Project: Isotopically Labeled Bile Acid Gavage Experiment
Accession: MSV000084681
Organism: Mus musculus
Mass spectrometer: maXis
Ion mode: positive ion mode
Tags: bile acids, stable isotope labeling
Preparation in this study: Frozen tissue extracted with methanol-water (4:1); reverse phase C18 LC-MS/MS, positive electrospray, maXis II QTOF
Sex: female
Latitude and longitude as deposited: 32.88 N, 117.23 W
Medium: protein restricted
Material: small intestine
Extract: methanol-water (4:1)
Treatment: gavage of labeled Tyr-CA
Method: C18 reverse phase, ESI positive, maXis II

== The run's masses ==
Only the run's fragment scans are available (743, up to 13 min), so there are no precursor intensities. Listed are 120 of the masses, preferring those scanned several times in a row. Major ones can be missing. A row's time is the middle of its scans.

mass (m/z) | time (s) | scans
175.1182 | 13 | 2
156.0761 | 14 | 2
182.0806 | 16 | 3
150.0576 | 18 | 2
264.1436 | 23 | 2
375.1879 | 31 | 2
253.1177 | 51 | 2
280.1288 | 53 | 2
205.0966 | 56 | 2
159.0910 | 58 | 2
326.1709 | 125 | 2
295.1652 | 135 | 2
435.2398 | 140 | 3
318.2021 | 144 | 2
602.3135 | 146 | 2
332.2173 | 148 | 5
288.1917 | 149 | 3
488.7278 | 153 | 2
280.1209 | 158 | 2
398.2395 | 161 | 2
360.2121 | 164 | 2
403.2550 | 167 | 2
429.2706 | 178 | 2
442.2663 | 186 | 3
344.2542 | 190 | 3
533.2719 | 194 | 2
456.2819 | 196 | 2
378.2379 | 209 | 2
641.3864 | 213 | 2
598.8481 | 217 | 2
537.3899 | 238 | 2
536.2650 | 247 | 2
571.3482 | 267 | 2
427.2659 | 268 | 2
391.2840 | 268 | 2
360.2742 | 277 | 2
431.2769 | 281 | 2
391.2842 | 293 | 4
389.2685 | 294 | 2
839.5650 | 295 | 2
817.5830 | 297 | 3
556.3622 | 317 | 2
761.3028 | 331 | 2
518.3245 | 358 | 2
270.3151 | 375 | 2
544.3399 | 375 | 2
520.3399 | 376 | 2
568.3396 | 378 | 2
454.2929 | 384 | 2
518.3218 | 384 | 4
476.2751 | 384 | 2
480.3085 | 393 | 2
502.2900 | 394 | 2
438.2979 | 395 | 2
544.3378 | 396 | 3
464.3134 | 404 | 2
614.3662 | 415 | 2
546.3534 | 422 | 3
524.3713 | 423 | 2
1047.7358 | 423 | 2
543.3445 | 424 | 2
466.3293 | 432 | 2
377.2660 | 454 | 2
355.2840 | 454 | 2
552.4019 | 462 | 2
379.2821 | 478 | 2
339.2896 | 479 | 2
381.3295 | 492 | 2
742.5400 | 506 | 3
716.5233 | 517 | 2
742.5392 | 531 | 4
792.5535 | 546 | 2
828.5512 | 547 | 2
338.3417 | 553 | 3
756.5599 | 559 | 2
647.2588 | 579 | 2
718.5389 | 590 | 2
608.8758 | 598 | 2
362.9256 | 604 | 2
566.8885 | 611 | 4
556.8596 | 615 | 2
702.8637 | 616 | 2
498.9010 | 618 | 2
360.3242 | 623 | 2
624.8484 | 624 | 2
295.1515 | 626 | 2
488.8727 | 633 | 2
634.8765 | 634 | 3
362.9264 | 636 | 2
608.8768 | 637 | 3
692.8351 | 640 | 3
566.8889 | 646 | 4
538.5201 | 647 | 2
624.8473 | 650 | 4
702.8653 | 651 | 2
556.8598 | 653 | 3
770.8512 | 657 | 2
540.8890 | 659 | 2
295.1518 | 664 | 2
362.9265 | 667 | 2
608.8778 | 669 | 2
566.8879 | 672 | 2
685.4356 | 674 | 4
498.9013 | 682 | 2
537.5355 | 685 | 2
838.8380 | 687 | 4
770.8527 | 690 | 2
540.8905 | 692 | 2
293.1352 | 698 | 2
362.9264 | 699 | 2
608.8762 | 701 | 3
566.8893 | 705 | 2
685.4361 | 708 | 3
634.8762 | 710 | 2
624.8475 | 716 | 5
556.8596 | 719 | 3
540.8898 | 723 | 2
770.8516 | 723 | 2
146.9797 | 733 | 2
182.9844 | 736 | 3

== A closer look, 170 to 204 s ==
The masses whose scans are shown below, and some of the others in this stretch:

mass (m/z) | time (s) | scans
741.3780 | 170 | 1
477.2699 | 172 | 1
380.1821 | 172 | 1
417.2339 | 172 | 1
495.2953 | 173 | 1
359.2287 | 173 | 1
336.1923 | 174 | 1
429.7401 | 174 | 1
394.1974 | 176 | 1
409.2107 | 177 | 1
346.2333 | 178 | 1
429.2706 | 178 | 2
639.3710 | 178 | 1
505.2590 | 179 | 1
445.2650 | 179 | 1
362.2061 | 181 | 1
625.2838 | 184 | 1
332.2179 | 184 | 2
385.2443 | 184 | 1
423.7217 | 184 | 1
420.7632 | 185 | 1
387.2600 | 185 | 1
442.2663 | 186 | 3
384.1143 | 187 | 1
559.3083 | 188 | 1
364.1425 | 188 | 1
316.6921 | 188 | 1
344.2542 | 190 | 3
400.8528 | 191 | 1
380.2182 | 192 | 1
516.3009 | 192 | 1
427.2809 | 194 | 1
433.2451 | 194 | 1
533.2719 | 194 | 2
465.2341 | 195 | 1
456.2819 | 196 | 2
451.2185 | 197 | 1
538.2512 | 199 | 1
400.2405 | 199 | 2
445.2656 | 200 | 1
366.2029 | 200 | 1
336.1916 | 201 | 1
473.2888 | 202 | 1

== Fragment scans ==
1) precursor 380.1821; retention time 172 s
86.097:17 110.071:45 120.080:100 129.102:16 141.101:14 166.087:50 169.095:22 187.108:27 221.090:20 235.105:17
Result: Tentatively Asp-Val-Phe, CC(C)C(NC(=O)C(N)CC(=O)O)C(=O)NC(Cc1ccccc1)C(=O)O or a related isomer (C18H25N3O6, [M+H]+).
Peaks:
86.097 C5H12N+
110.071 C5H8N3+
120.080 C8H10N+
129.102 C6H13N2O+
141.101 C7H13N2O+
166.087 C9H12NO2+
187.108 C8H15N2O3+

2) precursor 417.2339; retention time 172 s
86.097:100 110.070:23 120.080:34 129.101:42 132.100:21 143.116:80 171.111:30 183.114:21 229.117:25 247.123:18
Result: Best ion formula, uncertain: C18H33N4O7+.
Peaks:
86.097 C5H12N+
120.080 C8H10N+
143.116 C7H15N2O+
229.117 C10H17N2O4+

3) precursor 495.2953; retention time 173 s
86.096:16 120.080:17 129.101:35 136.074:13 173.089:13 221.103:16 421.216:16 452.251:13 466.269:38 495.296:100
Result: C28H39N4O4+; most likely C28H38N4O4 as [M+H]+. No structure assigned. This scan alone may not settle the call.
Ranked candidates for C28H38N4O4 [M+H]+:
O=C1CC2NCCCNCCCCN(CCCN1)C(=O)CCc1ccc(O)c(c1)Oc1ccc2cc1 (in silico): 11%
O=C1CC2NCCCNCCCCN(CCCN1)C(=O)C(Cc1ccc(O)cc1)c1cc2ccc1O (in silico): 3%
not listed: 86%
Peaks:
86.096 C5H12N+
120.080 C8H10N+
129.101 C6H13N2O+
452.251 C26H34N3O4+ loss of C2H5N
466.269 C27H36N3O4+ loss of CH3N
495.296 C28H39N4O4+ (precursor)

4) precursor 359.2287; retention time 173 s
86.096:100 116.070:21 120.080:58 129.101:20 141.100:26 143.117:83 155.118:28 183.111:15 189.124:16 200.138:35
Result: Best ion formula, uncertain: C16H31N4O5+.
Peaks:
86.096 C5H12N+
116.070 C5H10NO2+
120.080 C8H10N+
129.101 C6H13N2O+
143.117 C7H15N2O+
155.118 C8H15N2O+
183.111 C9H15N2O2+
200.138 C9H18N3O2+

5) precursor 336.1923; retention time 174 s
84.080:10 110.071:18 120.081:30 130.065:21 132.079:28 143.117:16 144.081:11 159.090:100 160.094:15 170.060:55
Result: Best ion formula, uncertain: C17H26N3O4+. This spectrum alone may not be enough to confirm it.
Peaks:
84.080 C5H10N+
110.071 C5H8N3+
120.081 C8H10N+
130.065 C9H8N+
132.079 C9H10N+
143.117 C7H15N2O+
144.081 C10H10N+
159.090 C10H11N2+
170.060 C11H8NO+

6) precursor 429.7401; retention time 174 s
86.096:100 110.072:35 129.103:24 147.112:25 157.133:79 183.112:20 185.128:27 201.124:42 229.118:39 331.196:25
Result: Fragments with one fitting formula: 157.133 C8H17N2O+, 147.112 C6H15N2O2+, 86.096 C5H12N+. Often a marker: 86.096 (leucine or isoleucine immonium); isomers are possible.

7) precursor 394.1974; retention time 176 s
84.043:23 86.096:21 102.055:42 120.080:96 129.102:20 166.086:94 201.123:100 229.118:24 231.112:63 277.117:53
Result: Likely Glu-Val-Phe, CC(C)C(NC(=O)C(N)CCC(=O)O)C(=O)NC(Cc1ccccc1)C(=O)O or a close isomer (C19H27N3O6, [M+H]+).
Peaks:
84.043 C4H6NO+
86.096 C5H12N+
102.055 C4H8NO2+
120.080 C8H10N+
129.102 C6H13N2O+
166.086 C9H12NO2+
201.123 C9H17N2O3+
229.118 C10H17N2O4+
231.112 C13H15N2O2+
277.117 C14H17N2O4+

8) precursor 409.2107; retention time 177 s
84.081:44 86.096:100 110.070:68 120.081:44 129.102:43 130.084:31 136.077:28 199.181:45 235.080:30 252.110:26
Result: Fragments with one fitting formula: 129.102 C6H13N2O+, 120.081 C8H10N+, 110.070 C5H8N3+, 86.096 C5H12N+, 84.081 C5H10N+. Often a marker: 120.081 (phenylalanine immonium), 110.070 (histidine immonium), 86.096 (leucine or isoleucine immonium); isomers are possible.

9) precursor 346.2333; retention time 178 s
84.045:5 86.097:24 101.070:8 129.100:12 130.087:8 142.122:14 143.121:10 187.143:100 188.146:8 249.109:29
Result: C16H32N3O5+; most likely C16H31N3O5 as [M+H]+. No structure assigned. Class: Polypeptides. This scan alone may not settle the call.
Ranked candidates for C16H31N3O5 [M+H]+:
Thr-Ile-Leu, CCC(C)C(NC(=O)C(N)C(C)O)C(=O)NC(CC(C)C)C(=O)O: 9%
Thr-Ile-Ile, CCC(C)C(NC(=O)C(NC(=O)C(N)C(C)O)C(C)CC)C(=O)O: 7%
Thr-Leu-Ile, CCC(C)C(NC(=O)C(CC(C)C)NC(=O)C(N)C(C)O)C(=O)O: 5%
Thr-Leu-Leu, CC(C)CC(NC(=O)C(CC(C)C)NC(=O)C(N)C(C)O)C(=O)O: 4%
not listed: 75%
Peaks:
84.045 C4H6NO+
86.097 C5H12N+
101.070 C4H9N2O+
130.087 C6H12NO2+
142.122 C8H16NO+
187.143 C9H19N2O2+

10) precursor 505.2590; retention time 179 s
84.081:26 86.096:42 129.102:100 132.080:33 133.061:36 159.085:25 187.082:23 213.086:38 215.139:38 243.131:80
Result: Fragments with one fitting formula: 132.080 C9H10N+, 129.102 C6H13N2O+, 86.096 C5H12N+, 84.081 C5H10N+. Often a marker: 86.096 (leucine or isoleucine immonium), 84.081 (lysine or pipecolate immonium); isomers are possible.

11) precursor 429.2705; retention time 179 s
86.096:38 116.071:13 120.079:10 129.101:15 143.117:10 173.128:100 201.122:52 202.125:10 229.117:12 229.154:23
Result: Best ion formula, uncertain: C20H37N4O6+.
Peaks:
86.096 C5H12N+
116.071 C5H10NO2+
129.101 C6H13N2O+
143.117 C7H15N2O+
173.128 C8H17N2O2+
229.117 C10H17N2O4+
229.154 C11H21N2O3+

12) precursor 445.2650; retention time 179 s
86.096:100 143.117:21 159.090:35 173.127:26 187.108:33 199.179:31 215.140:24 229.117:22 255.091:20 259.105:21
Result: Fragments with one fitting formula: 159.090 C10H11N2+, 86.096 C5H12N+. Often a marker: 159.090 (tryptophan immonium); isomers are possible.

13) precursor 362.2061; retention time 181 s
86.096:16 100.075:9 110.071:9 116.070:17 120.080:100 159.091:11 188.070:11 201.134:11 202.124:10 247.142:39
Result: Tentatively Val-Phe-Pro, CC(C)C(N)C(=O)NC(Cc1ccccc1)C(=O)N1CCCC1C(=O)O or a related isomer (C19H27N3O4, [M+H]+). Class: Carboxylic acids and derivatives.
Ranked candidates for C19H27N3O4 [M+H]+:
Val-Phe-Pro, CC(C)C(N)C(=O)NC(Cc1ccccc1)C(=O)N1CCCC1C(=O)O: 7%
Phe-Val-Pro, CC(C)C(NC(=O)C(N)Cc1ccccc1)C(=O)N1CCCC1C(=O)O: 5%
not listed: 88%
Peaks:
86.096 C5H12N+
100.075 C5H10NO+
110.071 C5H8N3+
116.070 C5H10NO2+
120.080 C8H10N+
159.091 C10H11N2+
188.070 C11H10NO2+

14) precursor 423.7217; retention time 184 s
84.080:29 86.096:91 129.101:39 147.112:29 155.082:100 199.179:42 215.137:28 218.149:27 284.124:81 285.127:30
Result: Fragments with one fitting formula: 147.112 C6H15N2O2+, 86.096 C5H12N+, 84.080 C5H10N+. Often a marker: 86.096 (leucine or isoleucine immonium), 84.080 (lysine or pipecolate immonium); isomers are possible.

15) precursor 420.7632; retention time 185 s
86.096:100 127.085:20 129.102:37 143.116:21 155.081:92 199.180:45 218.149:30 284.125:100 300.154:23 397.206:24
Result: Fragments with one fitting formula: 155.081 C7H11N2O2+, 129.102 C6H13N2O+, 86.096 C5H12N+. Often a marker: 86.096 (leucine or isoleucine immonium); isomers are possible.

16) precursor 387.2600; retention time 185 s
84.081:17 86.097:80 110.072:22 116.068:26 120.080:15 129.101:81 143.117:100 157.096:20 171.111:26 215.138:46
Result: Best ion formula, uncertain: C18H35N4O5+.
Ranked candidates for C18H34N4O5 [M+H]+:
CCC(C)C(NC(=O)CN)C(=O)NC(C(=O)NC(C(=O)O)C(C)C)C(C)C (in silico): 6%
CCC(C)C(NC(=O)CN)C(=O)NC(C)(C)C(=O)NC(CC(C)C)C(=O)O: 4%
not listed: 90%
Peaks:
84.081 C5H10N+
86.097 C5H12N+
120.080 C8H10N+
129.101 C6H13N2O+
143.117 C7H15N2O+
157.096 C7H13N2O2+
215.138 C10H19N2O3+

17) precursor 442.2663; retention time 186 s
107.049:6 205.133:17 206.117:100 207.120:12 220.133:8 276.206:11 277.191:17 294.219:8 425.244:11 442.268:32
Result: C20H36N5O6+; most likely C20H35N5O6 as [M+H]+. No structure assigned. This scan alone may not settle the call.
Peaks:
107.049 C7H7O+
205.133 C12H17N2O+
206.117 C12H16NO2+
220.133 C13H18NO2+
276.206 C16H26N3O+
277.191 C16H25N2O2+
442.268 C20H36N5O6+ (precursor)

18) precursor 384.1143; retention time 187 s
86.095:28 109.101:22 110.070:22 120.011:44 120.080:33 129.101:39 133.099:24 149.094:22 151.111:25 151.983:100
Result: Fragments with one fitting formula: 151.111 C10H15O+, 120.080 C8H10N+, 110.070 C5H8N3+, 109.101 C8H13+. Often a marker: 120.080 (phenylalanine immonium), 110.070 (histidine immonium); isomers are possible.

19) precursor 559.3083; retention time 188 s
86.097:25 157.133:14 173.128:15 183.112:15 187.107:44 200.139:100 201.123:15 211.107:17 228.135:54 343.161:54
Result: C24H43N6O9+; most likely C24H42N6O9 as [M+H]+. No structure assigned.
Ranked candidates for C24H42N6O9 [M+H]+:
CC(C)CC(NC(=O)C(N)CC(N)=O)C(=O)NC(CC(=O)O)C(=O)NC(C(=O)NC(C(=O)O)C(C)C)C(C)C (in silico): 15%
not listed: 85%
Peaks:
86.097 C5H12N+
157.133 C8H17N2O+
173.128 C8H17N2O2+
183.112 C9H15N2O2+
187.107 C8H15N2O3+
200.139 C9H18N3O2+
201.123 C9H17N2O3+
211.107 C10H15N2O3+

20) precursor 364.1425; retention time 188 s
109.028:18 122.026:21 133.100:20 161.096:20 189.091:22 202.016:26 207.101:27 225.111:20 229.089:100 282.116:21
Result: C15H26NO7S+; most likely C15H25NO7S as [M+H]+. No structure assigned.
Ranked candidates for C15H25NO7S [M+H]+:
NC(CSC(CC(=O)CCCCCCCC(=O)O)C(=O)O)C(=O)O (in silico): 12%
NC(CSC(CC(=O)O)C(=O)CCCCCCCC(=O)O)C(=O)O (in silico): 3%
not listed: 85%
Peaks:
109.028 C6H5O2+
122.026 C3H8NO2S+
133.100 C10H13+
161.096 C11H13O+
189.091 C12H13O2+
202.016 C7H8NO4S+
207.101 C12H15O3+
225.111 C12H17O4+
229.089 C11H17O3S+
282.116 C14H20NO3S+

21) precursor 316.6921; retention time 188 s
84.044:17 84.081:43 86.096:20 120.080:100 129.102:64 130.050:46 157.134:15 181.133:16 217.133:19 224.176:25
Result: Fragments with one fitting formula: 86.096 C5H12N+, 84.081 C5H10N+, 84.044 C4H6NO+. Often a marker: 86.096 (leucine or isoleucine immonium), 84.081 (lysine or pipecolate immonium), 84.044 (glutamate or glutamine fragment); isomers are possible.

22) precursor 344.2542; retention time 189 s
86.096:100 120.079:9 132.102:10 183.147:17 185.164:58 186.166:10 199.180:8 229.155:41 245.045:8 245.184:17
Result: C17H34N3O4+; most likely C17H33N3O4 as [M+H]+. No structure assigned. Class: Polypeptides. This scan alone may not settle the call.
Peaks:
86.096 C5H12N+
132.102 C6H14NO2+
185.164 C10H21N2O+
199.180 C11H23N2O+

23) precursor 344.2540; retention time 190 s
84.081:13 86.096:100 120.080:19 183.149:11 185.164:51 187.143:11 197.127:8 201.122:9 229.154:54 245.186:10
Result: Tentatively Leu-Val-Ile, CCC(C)C(NC(=O)C(NC(=O)C(N)CC(C)C)C(C)C)C(=O)O or a related isomer (C17H33N3O4, [M+H]+).
Peaks:
84.081 C5H10N+
86.096 C5H12N+
120.080 C8H10N+
183.149 C10H19N2O+
185.164 C10H21N2O+
187.143 C9H19N2O2+
197.127 C10H17N2O2+
201.122 C9H17N2O3+
229.154 C11H21N2O3+
245.186 C12H25N2O3+ loss of C5H9NO

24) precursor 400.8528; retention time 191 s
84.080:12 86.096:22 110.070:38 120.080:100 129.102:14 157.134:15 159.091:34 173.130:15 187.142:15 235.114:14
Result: Fragments with one fitting formula: 159.091 C10H11N2+, 120.080 C8H10N+, 110.070 C5H8N3+, 86.096 C5H12N+, 84.080 C5H10N+. Often a marker: 159.091 (tryptophan immonium), 120.080 (phenylalanine immonium), 110.070 (histidine immonium); isomers are possible.

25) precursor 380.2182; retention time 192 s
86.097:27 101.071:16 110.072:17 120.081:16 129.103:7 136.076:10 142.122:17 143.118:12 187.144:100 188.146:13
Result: Tentatively Thr-Ile-Phe, CCC(C)C(NC(=O)C(N)C(C)O)C(=O)NC(Cc1ccccc1)C(=O)O or a related isomer (C19H29N3O5, [M+H]+). Class: Polypeptides.
Ranked candidates for C19H29N3O5 [M+H]+:
Thr-Ile-Phe, CCC(C)C(NC(=O)C(N)C(C)O)C(=O)NC(Cc1ccccc1)C(=O)O: 8%
Ile-Thr-Phe, CCC(C)C(N)C(=O)NC(C(=O)NC(Cc1ccccc1)C(=O)O)C(C)O: 5%
Leu-Thr-Phe, CC(C)CC(N)C(=O)NC(C(=O)NC(Cc1ccccc1)C(=O)O)C(C)O: 4%
Thr-Leu-Phe, CC(C)CC(NC(=O)C(N)C(C)O)C(=O)NC(Cc1ccccc1)C(=O)O: 4%
not listed: 79%
Peaks:
86.097 C5H12N+
101.071 C4H9N2O+
110.072 C5H8N3+
120.081 C8H10N+
142.122 C8H16NO+
187.144 C9H19N2O2+

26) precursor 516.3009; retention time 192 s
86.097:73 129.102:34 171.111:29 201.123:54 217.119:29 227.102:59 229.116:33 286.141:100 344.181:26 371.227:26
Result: Fragments with one fitting formula: 129.102 C6H13N2O+.

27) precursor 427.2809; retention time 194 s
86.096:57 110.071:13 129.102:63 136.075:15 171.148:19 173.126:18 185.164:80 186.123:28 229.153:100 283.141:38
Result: Fragments with one fitting formula: 136.075 C8H10NO+, 129.102 C6H13N2O+, 110.071 C5H8N3+, 86.096 C5H12N+. Often a marker: 136.075 (tyrosine immonium), 86.096 (leucine or isoleucine immonium); isomers are possible.

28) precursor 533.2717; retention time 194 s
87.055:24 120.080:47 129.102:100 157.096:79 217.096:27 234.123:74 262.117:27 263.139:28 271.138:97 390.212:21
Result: Tentatively CC(C)C(NC(=O)CN)C(=O)NC(CC(N)=O)C(=O)NC(Cc1ccccc1)C(=O)N1CCCC1C(=O)O or a related isomer (C25H36N6O7, [M+H]+).
Peaks:
87.055 C3H7N2O+
120.080 C8H10N+
129.102 C6H13N2O+
157.096 C7H13N2O2+
217.096 C12H13N2O2+
234.123 C12H16N3O2+
262.117 C13H16N3O3+
263.139 C14H19N2O3+
271.138 C11H19N4O4+
390.212 C19H28N5O4+

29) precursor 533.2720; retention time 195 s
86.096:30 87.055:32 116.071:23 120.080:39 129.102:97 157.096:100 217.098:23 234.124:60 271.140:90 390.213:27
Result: Tentatively CC(C)C(NC(=O)CN)C(=O)NC(CC(N)=O)C(=O)NC(Cc1ccccc1)C(=O)N1CCCC1C(=O)O or a related isomer (C25H36N6O7, [M+H]+). Class: Polypeptides.
Peaks:
86.096 C5H12N+
87.055 C3H7N2O+
116.071 C5H10NO2+
120.080 C8H10N+
129.102 C6H13N2O+
157.096 C7H13N2O2+
234.124 C14H18O3+•
271.140 C11H19N4O4+

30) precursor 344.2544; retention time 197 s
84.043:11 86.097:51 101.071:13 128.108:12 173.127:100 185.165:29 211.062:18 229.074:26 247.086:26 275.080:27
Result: Best ion formula, uncertain: C17H34N3O4+.
Ranked candidates for C17H33N3O4 [M+H]+:
CCCC(N)C(=O)NC(C(=O)NC(C(=O)O)C(C)CC)C(C)CC (in silico): 6%
Val-Ile-Leu, CCC(C)C(NC(=O)C(N)C(C)C)C(=O)NC(CC(C)C)C(=O)O: 4%
Ile-Ile-Val, CCC(C)C(N)C(=O)NC(C(=O)NC(C(=O)O)C(C)C)C(C)CC: 3%
not listed: 87%
Peaks:
84.043 C4H6NO+
86.097 C5H12N+
101.071 C4H9N2O+
173.127 C8H17N2O2+
185.165 C10H21N2O+

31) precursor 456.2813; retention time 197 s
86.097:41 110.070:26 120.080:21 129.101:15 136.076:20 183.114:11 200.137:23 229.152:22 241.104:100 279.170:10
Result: C21H38N5O6+; most likely C21H37N5O6 as [M+H]+. No structure assigned. This scan alone may not settle the call.
Ranked candidates for C21H37N5O6 [M+H]+:
CC(C)CC(NC(=O)C(N)CC(N)=O)C(=O)NC(CC(C)C)C(=O)N1CCCC1C(=O)O (in silico): 5%
CCC(C)C(NC(=O)C(N)CC(N)=O)C(=O)NC(CC(C)C)C(=O)N1CCCC1C(=O)O (in silico): 4%
CCC(C)C(NC(=O)C(CC(C)C)NC(=O)C(N)CC(N)=O)C(=O)N1CCCC1C(=O)O (in silico): 3%
not listed: 88%
Peaks:
86.097 C5H12N+
110.070 C5H8N3+
120.080 C8H10N+
129.101 C6H13N2O+
136.076 C8H10NO+
241.104 C10H15N3O4+•
279.170 C15H23N2O3+

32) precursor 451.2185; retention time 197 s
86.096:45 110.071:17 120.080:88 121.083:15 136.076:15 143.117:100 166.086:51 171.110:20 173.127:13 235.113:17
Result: C21H31N4O7+; most likely C21H30N4O7 as [M+H]+. No structure assigned.
Peaks:
86.096 C5H12N+
110.071 C5H8N3+
120.080 C8H10N+
136.076 C8H10NO+
143.117 C7H15N2O+
166.086 C9H12NO2+
173.127 C8H17N2O2+

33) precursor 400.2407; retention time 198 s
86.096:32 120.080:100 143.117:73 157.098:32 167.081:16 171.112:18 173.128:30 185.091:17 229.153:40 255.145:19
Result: Fragments with one fitting formula: 173.128 C8H17N2O2+, 171.112 C8H15N2O2+, 167.081 C8H11N2O2+, 120.080 C8H10N+, 86.096 C5H12N+. Often a marker: 120.080 (phenylalanine immonium), 86.096 (leucine or isoleucine immonium); isomers are possible.

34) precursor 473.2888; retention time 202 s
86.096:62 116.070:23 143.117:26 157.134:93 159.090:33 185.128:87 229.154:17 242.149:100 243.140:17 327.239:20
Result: Fragments with one fitting formula: 116.070 C5H10NO2+, 86.096 C5H12N+. Often a marker: 86.096 (leucine or isoleucine immonium); isomers are possible.

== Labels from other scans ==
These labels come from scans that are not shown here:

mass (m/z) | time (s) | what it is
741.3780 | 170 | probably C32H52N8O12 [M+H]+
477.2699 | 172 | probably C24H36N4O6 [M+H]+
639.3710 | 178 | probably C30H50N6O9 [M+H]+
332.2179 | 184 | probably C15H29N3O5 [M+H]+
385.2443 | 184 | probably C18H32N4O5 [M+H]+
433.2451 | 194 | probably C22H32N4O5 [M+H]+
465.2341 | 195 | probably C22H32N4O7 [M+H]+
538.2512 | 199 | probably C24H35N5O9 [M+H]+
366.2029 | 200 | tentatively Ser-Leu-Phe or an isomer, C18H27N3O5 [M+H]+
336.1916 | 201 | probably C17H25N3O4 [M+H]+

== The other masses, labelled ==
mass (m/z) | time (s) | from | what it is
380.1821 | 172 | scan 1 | tentatively Asp-Val-Phe or an isomer, C18H25N3O6 [M+H]+
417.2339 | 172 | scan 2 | tentatively C18H33N4O7+
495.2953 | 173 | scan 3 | probably C28H38N4O4 [M+H]+
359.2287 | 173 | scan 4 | tentatively C16H31N4O5+
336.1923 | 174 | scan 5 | tentatively C17H26N3O4+
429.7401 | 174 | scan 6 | not assigned
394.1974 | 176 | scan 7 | likely Glu-Val-Phe or an isomer, C19H27N3O6 [M+H]+
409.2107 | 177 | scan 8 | not assigned
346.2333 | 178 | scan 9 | probably C16H31N3O5 [M+H]+
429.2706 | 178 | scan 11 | tentatively C20H37N4O6+
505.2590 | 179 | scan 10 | not assigned
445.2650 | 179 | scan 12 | not assigned
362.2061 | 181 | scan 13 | tentatively Val-Phe-Pro or an isomer, C19H27N3O4 [M+H]+
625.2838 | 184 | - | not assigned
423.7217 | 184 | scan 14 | not assigned
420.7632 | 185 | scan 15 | not assigned
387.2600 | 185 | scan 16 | tentatively C18H35N4O5+
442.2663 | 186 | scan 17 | probably C20H35N5O6 [M+H]+
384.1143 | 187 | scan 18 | not assigned
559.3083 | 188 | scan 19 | probably C24H42N6O9 [M+H]+
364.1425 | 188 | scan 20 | probably C15H25NO7S [M+H]+
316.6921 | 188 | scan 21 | not assigned
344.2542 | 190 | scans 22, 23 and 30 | tentatively Leu-Val-Ile or an isomer, C17H33N3O4 [M+H]+
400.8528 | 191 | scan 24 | not assigned
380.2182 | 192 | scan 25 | tentatively Thr-Ile-Phe or an isomer, C19H29N3O5 [M+H]+
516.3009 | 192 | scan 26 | not assigned
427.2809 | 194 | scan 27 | not assigned
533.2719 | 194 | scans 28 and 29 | tentatively CC(C)C(NC(=O)CN)C(=O)NC(CC(N)=O)C(=O)NC(Cc1ccccc1)C(=O)N1CCCC1C(=O)O or an isomer, C25H36N6O7 [M+H]+
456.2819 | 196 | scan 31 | probably C21H37N5O6 [M+H]+
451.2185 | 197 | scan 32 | probably C21H30N4O7 [M+H]+
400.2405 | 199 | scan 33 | not assigned
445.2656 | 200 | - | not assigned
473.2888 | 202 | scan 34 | not assigned